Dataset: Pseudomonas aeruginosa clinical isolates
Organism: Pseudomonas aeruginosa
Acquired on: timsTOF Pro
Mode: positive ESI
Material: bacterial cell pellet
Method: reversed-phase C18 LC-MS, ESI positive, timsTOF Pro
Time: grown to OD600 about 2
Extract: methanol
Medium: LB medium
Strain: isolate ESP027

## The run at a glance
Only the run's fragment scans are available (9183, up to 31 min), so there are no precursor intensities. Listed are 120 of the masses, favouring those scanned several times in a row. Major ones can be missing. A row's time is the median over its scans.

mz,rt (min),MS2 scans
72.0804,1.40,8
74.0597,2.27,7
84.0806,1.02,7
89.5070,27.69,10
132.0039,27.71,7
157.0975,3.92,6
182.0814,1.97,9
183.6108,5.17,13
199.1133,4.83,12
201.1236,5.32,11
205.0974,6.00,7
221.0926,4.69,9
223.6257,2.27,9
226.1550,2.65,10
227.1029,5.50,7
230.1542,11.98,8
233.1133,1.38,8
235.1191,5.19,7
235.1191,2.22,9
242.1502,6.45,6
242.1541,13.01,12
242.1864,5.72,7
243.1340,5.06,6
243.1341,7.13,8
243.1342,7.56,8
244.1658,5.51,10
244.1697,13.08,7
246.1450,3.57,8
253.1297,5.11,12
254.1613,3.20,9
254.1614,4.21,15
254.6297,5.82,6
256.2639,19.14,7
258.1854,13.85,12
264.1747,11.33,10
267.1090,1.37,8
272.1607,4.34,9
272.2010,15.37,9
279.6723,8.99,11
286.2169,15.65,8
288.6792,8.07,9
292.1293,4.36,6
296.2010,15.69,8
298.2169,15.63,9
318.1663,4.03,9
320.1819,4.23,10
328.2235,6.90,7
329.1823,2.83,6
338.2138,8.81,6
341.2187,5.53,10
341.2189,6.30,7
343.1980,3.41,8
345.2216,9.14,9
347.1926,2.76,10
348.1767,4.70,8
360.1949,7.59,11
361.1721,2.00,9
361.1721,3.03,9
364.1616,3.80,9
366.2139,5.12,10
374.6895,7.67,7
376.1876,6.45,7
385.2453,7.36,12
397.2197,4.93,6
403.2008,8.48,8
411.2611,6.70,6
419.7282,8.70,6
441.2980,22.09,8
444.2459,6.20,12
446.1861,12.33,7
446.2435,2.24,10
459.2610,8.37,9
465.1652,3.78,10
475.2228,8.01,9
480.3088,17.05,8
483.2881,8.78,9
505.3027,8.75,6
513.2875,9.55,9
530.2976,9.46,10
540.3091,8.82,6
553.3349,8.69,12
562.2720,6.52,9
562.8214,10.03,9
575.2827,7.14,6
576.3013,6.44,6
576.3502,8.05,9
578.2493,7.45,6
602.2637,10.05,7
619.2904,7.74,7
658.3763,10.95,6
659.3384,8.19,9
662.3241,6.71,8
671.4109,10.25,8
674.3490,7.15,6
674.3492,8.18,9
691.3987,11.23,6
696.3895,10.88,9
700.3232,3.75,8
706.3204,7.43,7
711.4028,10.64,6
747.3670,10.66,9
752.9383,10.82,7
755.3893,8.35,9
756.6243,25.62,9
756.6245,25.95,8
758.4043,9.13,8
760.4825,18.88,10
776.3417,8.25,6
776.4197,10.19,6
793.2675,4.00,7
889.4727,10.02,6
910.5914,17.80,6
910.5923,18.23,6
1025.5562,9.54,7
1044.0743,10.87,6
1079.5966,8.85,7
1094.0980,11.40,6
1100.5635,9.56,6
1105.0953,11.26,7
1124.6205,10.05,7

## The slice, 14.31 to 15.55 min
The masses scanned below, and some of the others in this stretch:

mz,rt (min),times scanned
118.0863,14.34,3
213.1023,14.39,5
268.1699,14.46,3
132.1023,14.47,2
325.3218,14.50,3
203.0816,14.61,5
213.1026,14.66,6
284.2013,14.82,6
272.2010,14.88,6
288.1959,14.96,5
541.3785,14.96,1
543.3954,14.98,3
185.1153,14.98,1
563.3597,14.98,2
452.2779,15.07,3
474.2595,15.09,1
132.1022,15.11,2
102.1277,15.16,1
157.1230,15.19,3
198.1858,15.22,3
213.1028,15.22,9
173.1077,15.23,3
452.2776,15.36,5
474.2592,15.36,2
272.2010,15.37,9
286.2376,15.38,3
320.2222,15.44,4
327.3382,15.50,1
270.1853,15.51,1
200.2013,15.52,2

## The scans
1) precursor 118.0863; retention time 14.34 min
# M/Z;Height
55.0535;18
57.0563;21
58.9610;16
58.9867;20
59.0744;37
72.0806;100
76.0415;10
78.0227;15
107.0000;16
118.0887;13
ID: The ion is C5H12NO2+.

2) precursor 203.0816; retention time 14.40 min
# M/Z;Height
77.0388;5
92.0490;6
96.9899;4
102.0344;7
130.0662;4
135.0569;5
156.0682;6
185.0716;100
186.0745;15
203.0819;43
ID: Level 3: C11H10N2O2 | [M+H]+ | Vasicinone or isomer | O=c1c2ccccc2nc2n1CCC2O. Belongs to Diazanaphthalenes.
Annotated peaks:
203.0819 = C11H11N2O2+ (precursor)
185.0716 = C11H9N2O+ (H2O lost)
130.0662 = C9H8N+ (C2H3NO2 lost)
102.0344 = C7H4N+ (C4H7NO2 lost)
77.0388 = C6H5+ (C5H6N2O2 lost)

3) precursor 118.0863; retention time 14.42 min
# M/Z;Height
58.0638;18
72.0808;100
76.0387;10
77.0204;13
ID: The ion is C5H12NO2+. Confidence 1.00. Likely class: Carboxylic acids and derivatives.
Annotated peaks:
76.0387 = C2H6NO2+ (C3H6 lost)
72.0808 = C4H10N+ (CH2O2 lost)

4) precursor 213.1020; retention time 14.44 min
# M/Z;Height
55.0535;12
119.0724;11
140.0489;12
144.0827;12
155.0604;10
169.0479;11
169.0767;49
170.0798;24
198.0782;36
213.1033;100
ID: Likely formula C13H12N2O ([M+H]+, ion C13H13N2O+). Confidence 0.93.
Structure candidates for C13H12N2O [M+H]+, most likely first:
0.39 Harmine, COc1ccc2c(c1)[nH]c1c(C)nccc12
0.13 6-Methoxyharman, COc1ccc2[nH]c3c(C)nccc3c2c1
0.06 7-methoxy-1-methyl-2H-pyrido[3,4-b]indole, COc1ccc2c3cc[nH]c(C)c-3nc2c1
0.42 none of these
Annotated peaks:
213.1033 = C13H13N2O+ (precursor)
198.0782 = C12H10N2O+•
169.0767 = C11H9N2+ (C2H4O lost)
155.0604 = C10H7N2+ (C3H6O lost)
140.0489 = C10H6N+ (C3H7NO lost)
119.0724 = C8H9N+•
55.0535 = C4H7+ (C9H6N2O lost)

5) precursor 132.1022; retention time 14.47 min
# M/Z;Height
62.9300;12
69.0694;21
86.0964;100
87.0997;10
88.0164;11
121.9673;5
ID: Likely formula C6H13NO2 ([M+H]+, ion C6H14NO2+). Confidence 0.98. Likely class: Carboxylic acids and derivatives.
Structure candidates for C6H13NO2 [M+H]+, most likely first:
0.20 Leucine, CC(C)CC(N)C(=O)O
0.13 Isoleucine, CCC(C)C(N)C(=O)O
0.67 none of these
Annotated peaks:
86.0964 = C5H12N+ (CH2O2 lost)
69.0694 = C5H9+ (CH5NO2 lost)

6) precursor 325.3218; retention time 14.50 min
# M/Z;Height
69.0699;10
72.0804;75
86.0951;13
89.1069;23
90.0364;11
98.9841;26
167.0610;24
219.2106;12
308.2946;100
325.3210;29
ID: Tentatively the lipid FA 16:1 amide of putrescine (C20H40N2O, [M+H]+). Confidence 0.67.
Annotated peaks:
325.3210 = C20H41N2O+ (precursor)
308.2946 = C20H38NO+ (NH3 lost)
89.1069 = C4H13N2+
72.0804 = C4H10N+
69.0699 = C5H9+

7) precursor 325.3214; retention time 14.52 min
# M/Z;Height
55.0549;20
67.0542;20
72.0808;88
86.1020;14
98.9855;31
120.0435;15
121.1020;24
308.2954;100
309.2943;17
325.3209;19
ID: Likely formula C20H40N2O ([M+H]+, ion C20H41N2O+). Confidence 0.90.
Annotated peaks:
325.3209 = C20H41N2O+ (precursor)
308.2954 = C20H38NO+ (NH3 lost)
121.1020 = C9H13+
72.0808 = C4H10N+
67.0542 = C5H7+
55.0549 = C4H7+

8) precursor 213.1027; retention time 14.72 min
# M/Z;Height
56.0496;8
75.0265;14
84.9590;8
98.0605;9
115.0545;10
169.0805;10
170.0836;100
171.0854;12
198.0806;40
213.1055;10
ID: Likely formula C13H12N2O ([M+H]+, ion C13H13N2O+). Confidence 0.95.
Structure candidates for C13H12N2O [M+H]+, most likely first:
0.18 Harmine, COc1ccc2c(c1)[nH]c1c(C)nccc12
0.07 6-Methoxyharman, COc1ccc2[nH]c3c(C)nccc3c2c1
0.06 7-methoxy-1-methyl-2H-pyrido[3,4-b]indole, COc1ccc2c3cc[nH]c(C)c-3nc2c1
0.69 none of these
Annotated peaks:
170.0836 = C11H10N2+•
115.0545 = C9H7+ (C4H6N2O lost)
98.0605 = C5H8NO+ (C8H5N lost)
56.0496 = C3H6N+ (C10H7NO lost)

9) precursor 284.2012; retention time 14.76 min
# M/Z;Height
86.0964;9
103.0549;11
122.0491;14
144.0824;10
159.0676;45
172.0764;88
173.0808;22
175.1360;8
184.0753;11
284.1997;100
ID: Likely formula C19H25NO ([M+H]+, ion C19H26NO+). Confidence 0.92. Likely class: Quinolines and derivatives.
Structure candidates for C19H25NO [M+H]+, most likely first:
0.13 CCCCCCCCC=Cc1cc(=O)c2ccccc2[nH]1 (in silico)
0.87 none of these
Annotated peaks:
284.1997 = C19H26NO+ (precursor)
184.0753 = C12H10NO+ (C7H16 lost)
172.0764 = C11H10NO+ (C8H16 lost)
159.0676 = C10H9NO+•
103.0549 = C8H7+ (C11H19NO lost)
86.0964 = C5H12N+ (C14H14O lost)

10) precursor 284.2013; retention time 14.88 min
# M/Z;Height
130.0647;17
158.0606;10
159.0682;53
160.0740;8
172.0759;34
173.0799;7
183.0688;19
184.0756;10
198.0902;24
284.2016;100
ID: Likely formula C19H25NO ([M+H]+, ion C19H26NO+). Confidence 0.95. Likely class: Quinolines and derivatives.
Annotated peaks:
284.2016 = C19H26NO+ (precursor)
184.0756 = C12H10NO+ (C7H16 lost)
172.0759 = C11H10NO+ (C8H16 lost)
159.0682 = C10H9NO+•
158.0606 = C10H8NO+ (C9H18 lost)
130.0647 = C9H8N+ (C10H18O lost)

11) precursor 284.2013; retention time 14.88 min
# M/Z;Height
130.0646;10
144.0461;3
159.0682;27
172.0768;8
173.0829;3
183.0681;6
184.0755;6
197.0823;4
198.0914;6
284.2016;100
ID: Likely formula C19H25NO ([M+H]+, ion C19H26NO+). Confidence 0.95. Likely class: Quinolines and derivatives.
Annotated peaks:
284.2016 = C19H26NO+ (precursor)
198.0914 = C13H12NO+ (C6H14 lost)
184.0755 = C12H10NO+ (C7H16 lost)
172.0768 = C11H10NO+ (C8H16 lost)
159.0682 = C10H9NO+•
130.0646 = C9H8N+ (C10H18O lost)

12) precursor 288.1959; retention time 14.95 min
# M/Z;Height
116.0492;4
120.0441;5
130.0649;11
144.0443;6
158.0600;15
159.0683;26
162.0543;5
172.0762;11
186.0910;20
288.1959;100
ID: The ion is C18H26NO2+. Confidence 1.00. Likely class: Quinolines and derivatives.
Annotated peaks:
288.1959 = C18H26NO2+ (precursor)
186.0910 = C12H12NO+ (C6H14O lost)
172.0762 = C11H10NO+ (C7H16O lost)
162.0543 = C9H8NO2+ (C9H18 lost)
159.0683 = C10H9NO+•
158.0600 = C10H8NO+ (C8H18O lost)
144.0443 = C9H6NO+ (C9H20O lost)
130.0649 = C9H8N+ (C9H18O2 lost)
120.0441 = C7H6NO+ (C11H20O lost)
116.0492 = C8H6N+ (C10H20O2 lost)

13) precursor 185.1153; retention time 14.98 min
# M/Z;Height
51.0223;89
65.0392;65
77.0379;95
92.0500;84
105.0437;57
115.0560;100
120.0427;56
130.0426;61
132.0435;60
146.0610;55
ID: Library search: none. No formula scored well.

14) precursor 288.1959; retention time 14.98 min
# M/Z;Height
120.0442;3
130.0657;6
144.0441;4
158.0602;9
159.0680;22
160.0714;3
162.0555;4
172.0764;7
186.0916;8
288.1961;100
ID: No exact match. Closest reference: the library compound, CCCCCCCCCc1c(C)c(O)c2ccccc2[n+]1[O-] ([M+H]+ 302.2115), shifted by -14.0157 (-CH2). Ion C18H26NO2+, neutral C18H25NO2. Treat the relationship as a lead only.
Annotated peaks:
288.1961 = C18H26NO2+ (precursor)
186.0916 = C12H12NO+ (C6H14O lost)
172.0764 = C11H10NO+ (C7H16O lost)
162.0555 = C9H8NO2+ (C9H18 lost)
159.0680 = C10H9NO+•
158.0602 = C10H8NO+ (C8H18O lost)
144.0441 = C9H6NO+ (C9H20O lost)
130.0657 = C9H8N+ (C9H18O2 lost)
120.0442 = C7H6NO+ (C11H20O lost)

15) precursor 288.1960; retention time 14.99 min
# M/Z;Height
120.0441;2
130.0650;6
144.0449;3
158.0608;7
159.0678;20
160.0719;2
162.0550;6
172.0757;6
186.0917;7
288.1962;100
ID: The ion is C18H26NO2+. Confidence 1.00. Likely class: Quinolines and derivatives.
Annotated peaks:
288.1962 = C18H26NO2+ (precursor)
186.0917 = C12H12NO+ (C6H14O lost)
172.0757 = C11H10NO+ (C7H16O lost)
162.0550 = C9H8NO2+ (C9H18 lost)
159.0678 = C10H9NO+•
158.0608 = C10H8NO+ (C8H18O lost)
144.0449 = C9H6NO+ (C9H20O lost)
130.0650 = C9H8N+ (C9H18O2 lost)
120.0441 = C7H6NO+ (C11H20O lost)

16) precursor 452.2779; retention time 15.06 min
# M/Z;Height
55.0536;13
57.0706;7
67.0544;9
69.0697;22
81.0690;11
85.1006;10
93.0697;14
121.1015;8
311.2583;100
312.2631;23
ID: lysophosphatidylethanolamine; LPE 16:1; C21H42NO7P; [M+H]+.
Annotated peaks:
311.2583 = C19H35O3+ (C2H8NO4P lost)
121.1015 = C9H13+
93.0697 = C7H9+
85.1006 = C6H13+
69.0697 = C5H9+
67.0544 = C5H7+
57.0706 = C4H9+
55.0536 = C4H7+

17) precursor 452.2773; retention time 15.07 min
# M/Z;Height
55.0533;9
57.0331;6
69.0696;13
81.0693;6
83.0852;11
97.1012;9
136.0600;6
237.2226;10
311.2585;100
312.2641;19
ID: Fragments are those of a lysophosphatidylethanolamine. Mass fits LPE 16:1, C21H42NO7P, as [M+H]+.
Annotated peaks:
311.2585 = C19H35O3+ (C2H8NO4P lost)
237.2226 = C16H29O+
136.0600 = C4H10NO4+
97.1012 = C7H13+
83.0852 = C6H11+
81.0693 = C6H9+
69.0696 = C5H9+
57.0331 = C3H5O+

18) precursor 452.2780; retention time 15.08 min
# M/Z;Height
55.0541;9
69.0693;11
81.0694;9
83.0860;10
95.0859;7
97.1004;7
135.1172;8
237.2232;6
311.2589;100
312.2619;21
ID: [M+H]+ of LPE 16:1, C21H42NO7P (rule-based lipid annotation).
Annotated peaks:
311.2589 = C19H35O3+ (C2H8NO4P lost)
135.1172 = C10H15+
97.1004 = C7H13+
95.0859 = C7H11+
83.0860 = C6H11+
81.0694 = C6H9+
69.0693 = C5H9+
55.0541 = C4H7+

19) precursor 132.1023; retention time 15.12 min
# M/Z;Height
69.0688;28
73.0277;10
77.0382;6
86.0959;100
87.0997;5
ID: Likely formula C6H13NO2 ([M+H]+, ion C6H14NO2+). Confidence 0.91. Likely class: Carboxylic acids and derivatives.
Structure candidates for C6H13NO2 [M+H]+, most likely first:
0.30 Leucine, CC(C)CC(N)C(=O)O
0.04 Norleucine, CCCCC(N)C(=O)O
0.04 Isoleucine, CCC(C)C(N)C(=O)O
0.62 none of these
Annotated peaks:
86.0959 = C5H12N+ (CH2O2 lost)
73.0277 = C3H5O2+ (C3H9N lost)

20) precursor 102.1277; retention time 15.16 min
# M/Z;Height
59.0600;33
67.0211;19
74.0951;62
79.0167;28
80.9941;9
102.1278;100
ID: The ion is C6H16N+.

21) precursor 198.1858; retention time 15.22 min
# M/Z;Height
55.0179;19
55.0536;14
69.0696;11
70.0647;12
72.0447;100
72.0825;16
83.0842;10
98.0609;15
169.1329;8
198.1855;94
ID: The ion is C12H24NO+. Confidence 0.93.
Annotated peaks:
198.1855 = C12H24NO+ (precursor)
98.0609 = C5H8NO+ (C7H16 lost)
72.0447 = C3H6NO+ (C9H18 lost)
70.0647 = C4H8N+ (C8H16O lost)
69.0696 = C5H9+ (C7H15NO lost)
55.0536 = C4H7+ (C8H17NO lost)
55.0179 = C3H3O+ (C9H21N lost)

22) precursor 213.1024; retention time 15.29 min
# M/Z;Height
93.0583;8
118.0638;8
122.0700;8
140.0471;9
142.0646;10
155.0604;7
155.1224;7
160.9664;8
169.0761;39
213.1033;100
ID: Tentatively Harmine, COc1ccc2c(c1)[nH]c1c(C)nccc12 or a related isomer (C13H12N2O, [M+H]+).

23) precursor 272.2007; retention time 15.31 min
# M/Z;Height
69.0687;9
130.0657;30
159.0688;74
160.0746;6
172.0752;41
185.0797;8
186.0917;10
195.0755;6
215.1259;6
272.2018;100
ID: Likely 2-Nonylquinolin-4(1h)-One, CCCCCCCCCc1cc(=O)c2ccccc2[nH]1 (C18H25NO, [M+H]+). Confidence 0.72. Likely class: Quinolines and derivatives.
Structure candidates for C18H25NO [M+H]+, most likely first:
0.72 2-Nonylquinolin-4(1h)-One, CCCCCCCCCc1cc(=O)c2ccccc2[nH]1
0.28 none of these
Annotated peaks:
272.2018 = C18H26NO+ (precursor)
186.0917 = C12H12NO+ from *CCCc1cc(=O)c2ccccc2[nH]1
172.0752 = C11H10NO+ from *CCc1cc(=O)c2ccccc2[nH]1
159.0688 = C10H9NO+•
130.0657 = C9H8N+ (C9H18O lost)

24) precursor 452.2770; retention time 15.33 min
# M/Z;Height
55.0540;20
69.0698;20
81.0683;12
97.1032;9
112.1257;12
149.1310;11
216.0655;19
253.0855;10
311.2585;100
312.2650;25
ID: [M+H]+ of LPE 16:1, C21H42NO7P (rule-based lipid annotation).
Annotated peaks:
311.2585 = C19H35O3+ (C2H8NO4P lost)
69.0698 = C5H9+
55.0540 = C4H7+

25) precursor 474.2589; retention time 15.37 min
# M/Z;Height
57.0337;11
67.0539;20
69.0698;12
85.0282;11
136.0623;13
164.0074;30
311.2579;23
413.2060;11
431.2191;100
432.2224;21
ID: Elutes with scan 24, and the two masses fit one molecule, C21H42NO7P, as [M+H]+ there and [M+Na]+ here. Likely the lipid LPE 16:1 (C21H42NO7P, [M+Na]+). Confidence 0.75.
Annotated peaks:
431.2191 = C19H37NaO7P+ (C2H5N lost)
413.2060 = C19H35NaO6P+ (C2H7NO lost)
311.2579 = C19H35O3+ (C2H7NNaO4P lost)
85.0282 = C4H5O2+
69.0698 = C5H9+
67.0539 = C5H7+
57.0337 = C3H5O+

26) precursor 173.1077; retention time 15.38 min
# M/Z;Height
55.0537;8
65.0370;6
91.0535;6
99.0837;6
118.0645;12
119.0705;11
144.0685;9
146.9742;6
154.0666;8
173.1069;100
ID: Best ion formula, uncertain: C11H13N2+. Confidence 0.79.
Annotated peaks:
173.1069 = C11H13N2+ (precursor)
144.0685 = C9H8N2+•
118.0645 = C8H8N+ (C3H5N lost)
91.0535 = C7H7+ (C4H6N2 lost)
55.0537 = C4H7+ (C7H6N2 lost)

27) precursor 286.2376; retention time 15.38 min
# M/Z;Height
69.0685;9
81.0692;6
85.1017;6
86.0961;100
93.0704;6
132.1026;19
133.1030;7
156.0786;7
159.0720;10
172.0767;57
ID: Likely formula C16H31NO3 ([M+H]+, ion C16H32NO3+). Confidence 0.91. Likely class: Carboxylic acids and derivatives. A better scan would help confirm this.
Structure candidates for C16H31NO3 [M+H]+, most likely first:
0.33 Leu-C10:0, CCCCCCCCCC(=O)NC(CC(C)C)C(=O)O
0.06 2-(decanoylamino)hexanoic acid, CCCCCCCCCC(=O)NC(CCCC)C(=O)O
0.61 none of these
Annotated peaks:
132.1026 = C6H14NO2+ (C10H18O lost)
93.0704 = C7H9+
86.0961 = C5H12N+
85.1017 = C6H13+
81.0692 = C6H9+

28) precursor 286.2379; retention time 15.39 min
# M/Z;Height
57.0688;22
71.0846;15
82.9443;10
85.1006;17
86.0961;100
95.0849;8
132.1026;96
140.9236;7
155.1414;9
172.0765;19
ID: Tentatively 2-(decanoylamino)hexanoic acid, CCCCCCCCCC(=O)NC(CCCC)C(=O)O or a related isomer (C16H31NO3, [M+H]+). Confidence 0.50. Likely class: Carboxylic acids and derivatives. A better scan would help confirm this.
Annotated peaks:
132.1026 = C6H14NO2+ (C10H18O lost)
95.0849 = C7H11+ (C9H21NO3 lost)
86.0961 = C5H12N+
85.1006 = C6H13+

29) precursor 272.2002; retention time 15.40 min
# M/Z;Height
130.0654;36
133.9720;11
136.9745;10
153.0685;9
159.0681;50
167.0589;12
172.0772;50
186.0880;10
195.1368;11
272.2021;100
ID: The ion is C18H26NO+. A better scan would help confirm this.

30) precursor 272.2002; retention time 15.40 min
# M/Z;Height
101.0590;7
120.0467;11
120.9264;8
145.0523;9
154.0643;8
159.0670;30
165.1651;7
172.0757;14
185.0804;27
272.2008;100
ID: The ion is C18H26NO+. A better scan would help confirm this.

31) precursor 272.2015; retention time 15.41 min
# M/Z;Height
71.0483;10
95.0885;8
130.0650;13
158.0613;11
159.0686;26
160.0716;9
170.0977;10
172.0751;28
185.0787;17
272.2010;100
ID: The ion is C18H26NO+. A better scan would help confirm this.

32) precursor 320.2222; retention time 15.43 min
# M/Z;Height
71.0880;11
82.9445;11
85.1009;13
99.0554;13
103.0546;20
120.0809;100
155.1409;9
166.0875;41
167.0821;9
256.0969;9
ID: [M+H]+ of C19H29NO3; best candidate, uncertain: Phe-C10:0, CCCCCCCCCC(=O)NC(Cc1ccccc1)C(=O)O. A better scan would help confirm this. Confidence 0.54.
Structure candidates for C19H29NO3 [M+H]+, most likely first:
0.54 Phe-C10:0, CCCCCCCCCC(=O)NC(Cc1ccccc1)C(=O)O
0.46 none of these
Annotated peaks:
166.0875 = C9H12NO2+ (C10H18O lost)
120.0809 = C8H10N+
103.0546 = C8H7+
85.1009 = C6H13+

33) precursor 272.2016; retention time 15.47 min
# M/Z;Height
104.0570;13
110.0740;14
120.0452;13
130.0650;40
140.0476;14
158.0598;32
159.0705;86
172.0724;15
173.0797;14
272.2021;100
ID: Likely formula C18H25NO ([M+H]+, ion C18H26NO+).

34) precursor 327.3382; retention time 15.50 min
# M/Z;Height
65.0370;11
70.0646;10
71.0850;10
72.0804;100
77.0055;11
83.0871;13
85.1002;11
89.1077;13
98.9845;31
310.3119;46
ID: Best ion formula, uncertain: C20H43N2O+. A better scan would help confirm this. Confidence 0.89.
Structure candidates for C20H42N2O [M+H]+, most likely first:
0.09 palmitoylputrescine, CCCCCCCCCCCCCCCC(=O)NCCCCN
0.91 none of these
Annotated peaks:
310.3119 = C20H40NO+ (NH3 lost)
89.1077 = C4H13N2+
72.0804 = C4H10N+
71.0850 = C5H11+
70.0646 = C4H8N+

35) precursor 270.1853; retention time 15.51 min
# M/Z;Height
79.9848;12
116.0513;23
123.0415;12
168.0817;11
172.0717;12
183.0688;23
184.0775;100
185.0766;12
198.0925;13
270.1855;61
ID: Best ion formula, uncertain: C18H24NO+.

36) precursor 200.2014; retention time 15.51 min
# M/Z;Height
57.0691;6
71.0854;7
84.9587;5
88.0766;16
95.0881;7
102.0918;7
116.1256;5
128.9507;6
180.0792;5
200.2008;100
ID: Likely formula C12H25NO ([M+H]+, ion C12H26NO+).

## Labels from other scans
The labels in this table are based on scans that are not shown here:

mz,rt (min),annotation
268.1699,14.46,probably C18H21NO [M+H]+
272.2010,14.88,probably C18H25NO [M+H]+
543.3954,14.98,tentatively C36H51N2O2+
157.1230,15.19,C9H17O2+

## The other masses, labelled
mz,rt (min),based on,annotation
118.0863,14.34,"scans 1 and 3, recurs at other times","probably C5H12NO2+ (perhaps background, or a peak's tail)"
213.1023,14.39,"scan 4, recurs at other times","probably C13H12N2O [M+H]+ (perhaps background, or a peak's tail)"
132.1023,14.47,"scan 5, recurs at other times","probably C6H13NO2 [M+H]+ (perhaps background, or a peak's tail)"
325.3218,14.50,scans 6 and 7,"tentatively FA 16:1 amide of putrescine, C20H40N2O [M+H]+"
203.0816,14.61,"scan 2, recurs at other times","tentatively Vasicinone or an isomer, C11H10N2O2 [M+H]+ (perhaps background, or a peak's tail)"
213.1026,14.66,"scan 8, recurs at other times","probably C13H12N2O [M+H]+ (perhaps background, or a peak's tail)"
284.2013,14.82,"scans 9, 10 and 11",probably C19H25NO [M+H]+
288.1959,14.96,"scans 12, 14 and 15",probably C18H25NO2 [M+H]+
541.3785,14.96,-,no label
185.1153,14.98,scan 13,no label
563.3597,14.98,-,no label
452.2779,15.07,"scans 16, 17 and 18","LPE 16:1, C21H42NO7P [M+H]+"
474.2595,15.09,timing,probably [M+Na]+ of the molecule that gives 452.2779 (LPE 16:1)
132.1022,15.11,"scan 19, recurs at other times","probably C6H13NO2 [M+H]+ (perhaps background, or a peak's tail)"
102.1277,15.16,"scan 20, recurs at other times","probably C6H16N+ (perhaps background, or a peak's tail)"
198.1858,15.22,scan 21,C12H24NO+
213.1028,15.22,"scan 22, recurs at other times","tentatively Harmine or an isomer, C13H12N2O [M+H]+ (perhaps background, or a peak's tail)"
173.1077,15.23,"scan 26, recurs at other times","tentatively C11H13N2+ (perhaps background, or a peak's tail)"
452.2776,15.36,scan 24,"LPE 16:1, C21H42NO7P [M+H]+"
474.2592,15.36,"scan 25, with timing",probably [M+Na]+ of the molecule that gives 452.2776 (LPE 16:1)
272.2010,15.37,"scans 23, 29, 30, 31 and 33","likely 2-Nonylquinolin-4(1h)-One, C18H25NO [M+H]+"
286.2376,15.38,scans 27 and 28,"tentatively 2-(decanoylamino)hexanoic acid or an isomer, C16H31NO3 [M+H]+"
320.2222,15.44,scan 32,"tentatively Phe-C10:0, C19H29NO3 [M+H]+"
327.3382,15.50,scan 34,tentatively C20H43N2O+
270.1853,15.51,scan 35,tentatively C18H24NO+
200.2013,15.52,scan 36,probably C12H25NO [M+H]+

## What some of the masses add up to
- At 15.07 min, 2 masses probably come from one molecule, LPE 16:1 (C21H42NO7P): 452.2779 [M+H]+ and 474.2595 [M+Na]+.
- At 15.36 min, 2 masses probably come from one molecule, LPE 16:1 (C21H42NO7P): 452.2776 [M+H]+ and 474.2592 [M+Na]+.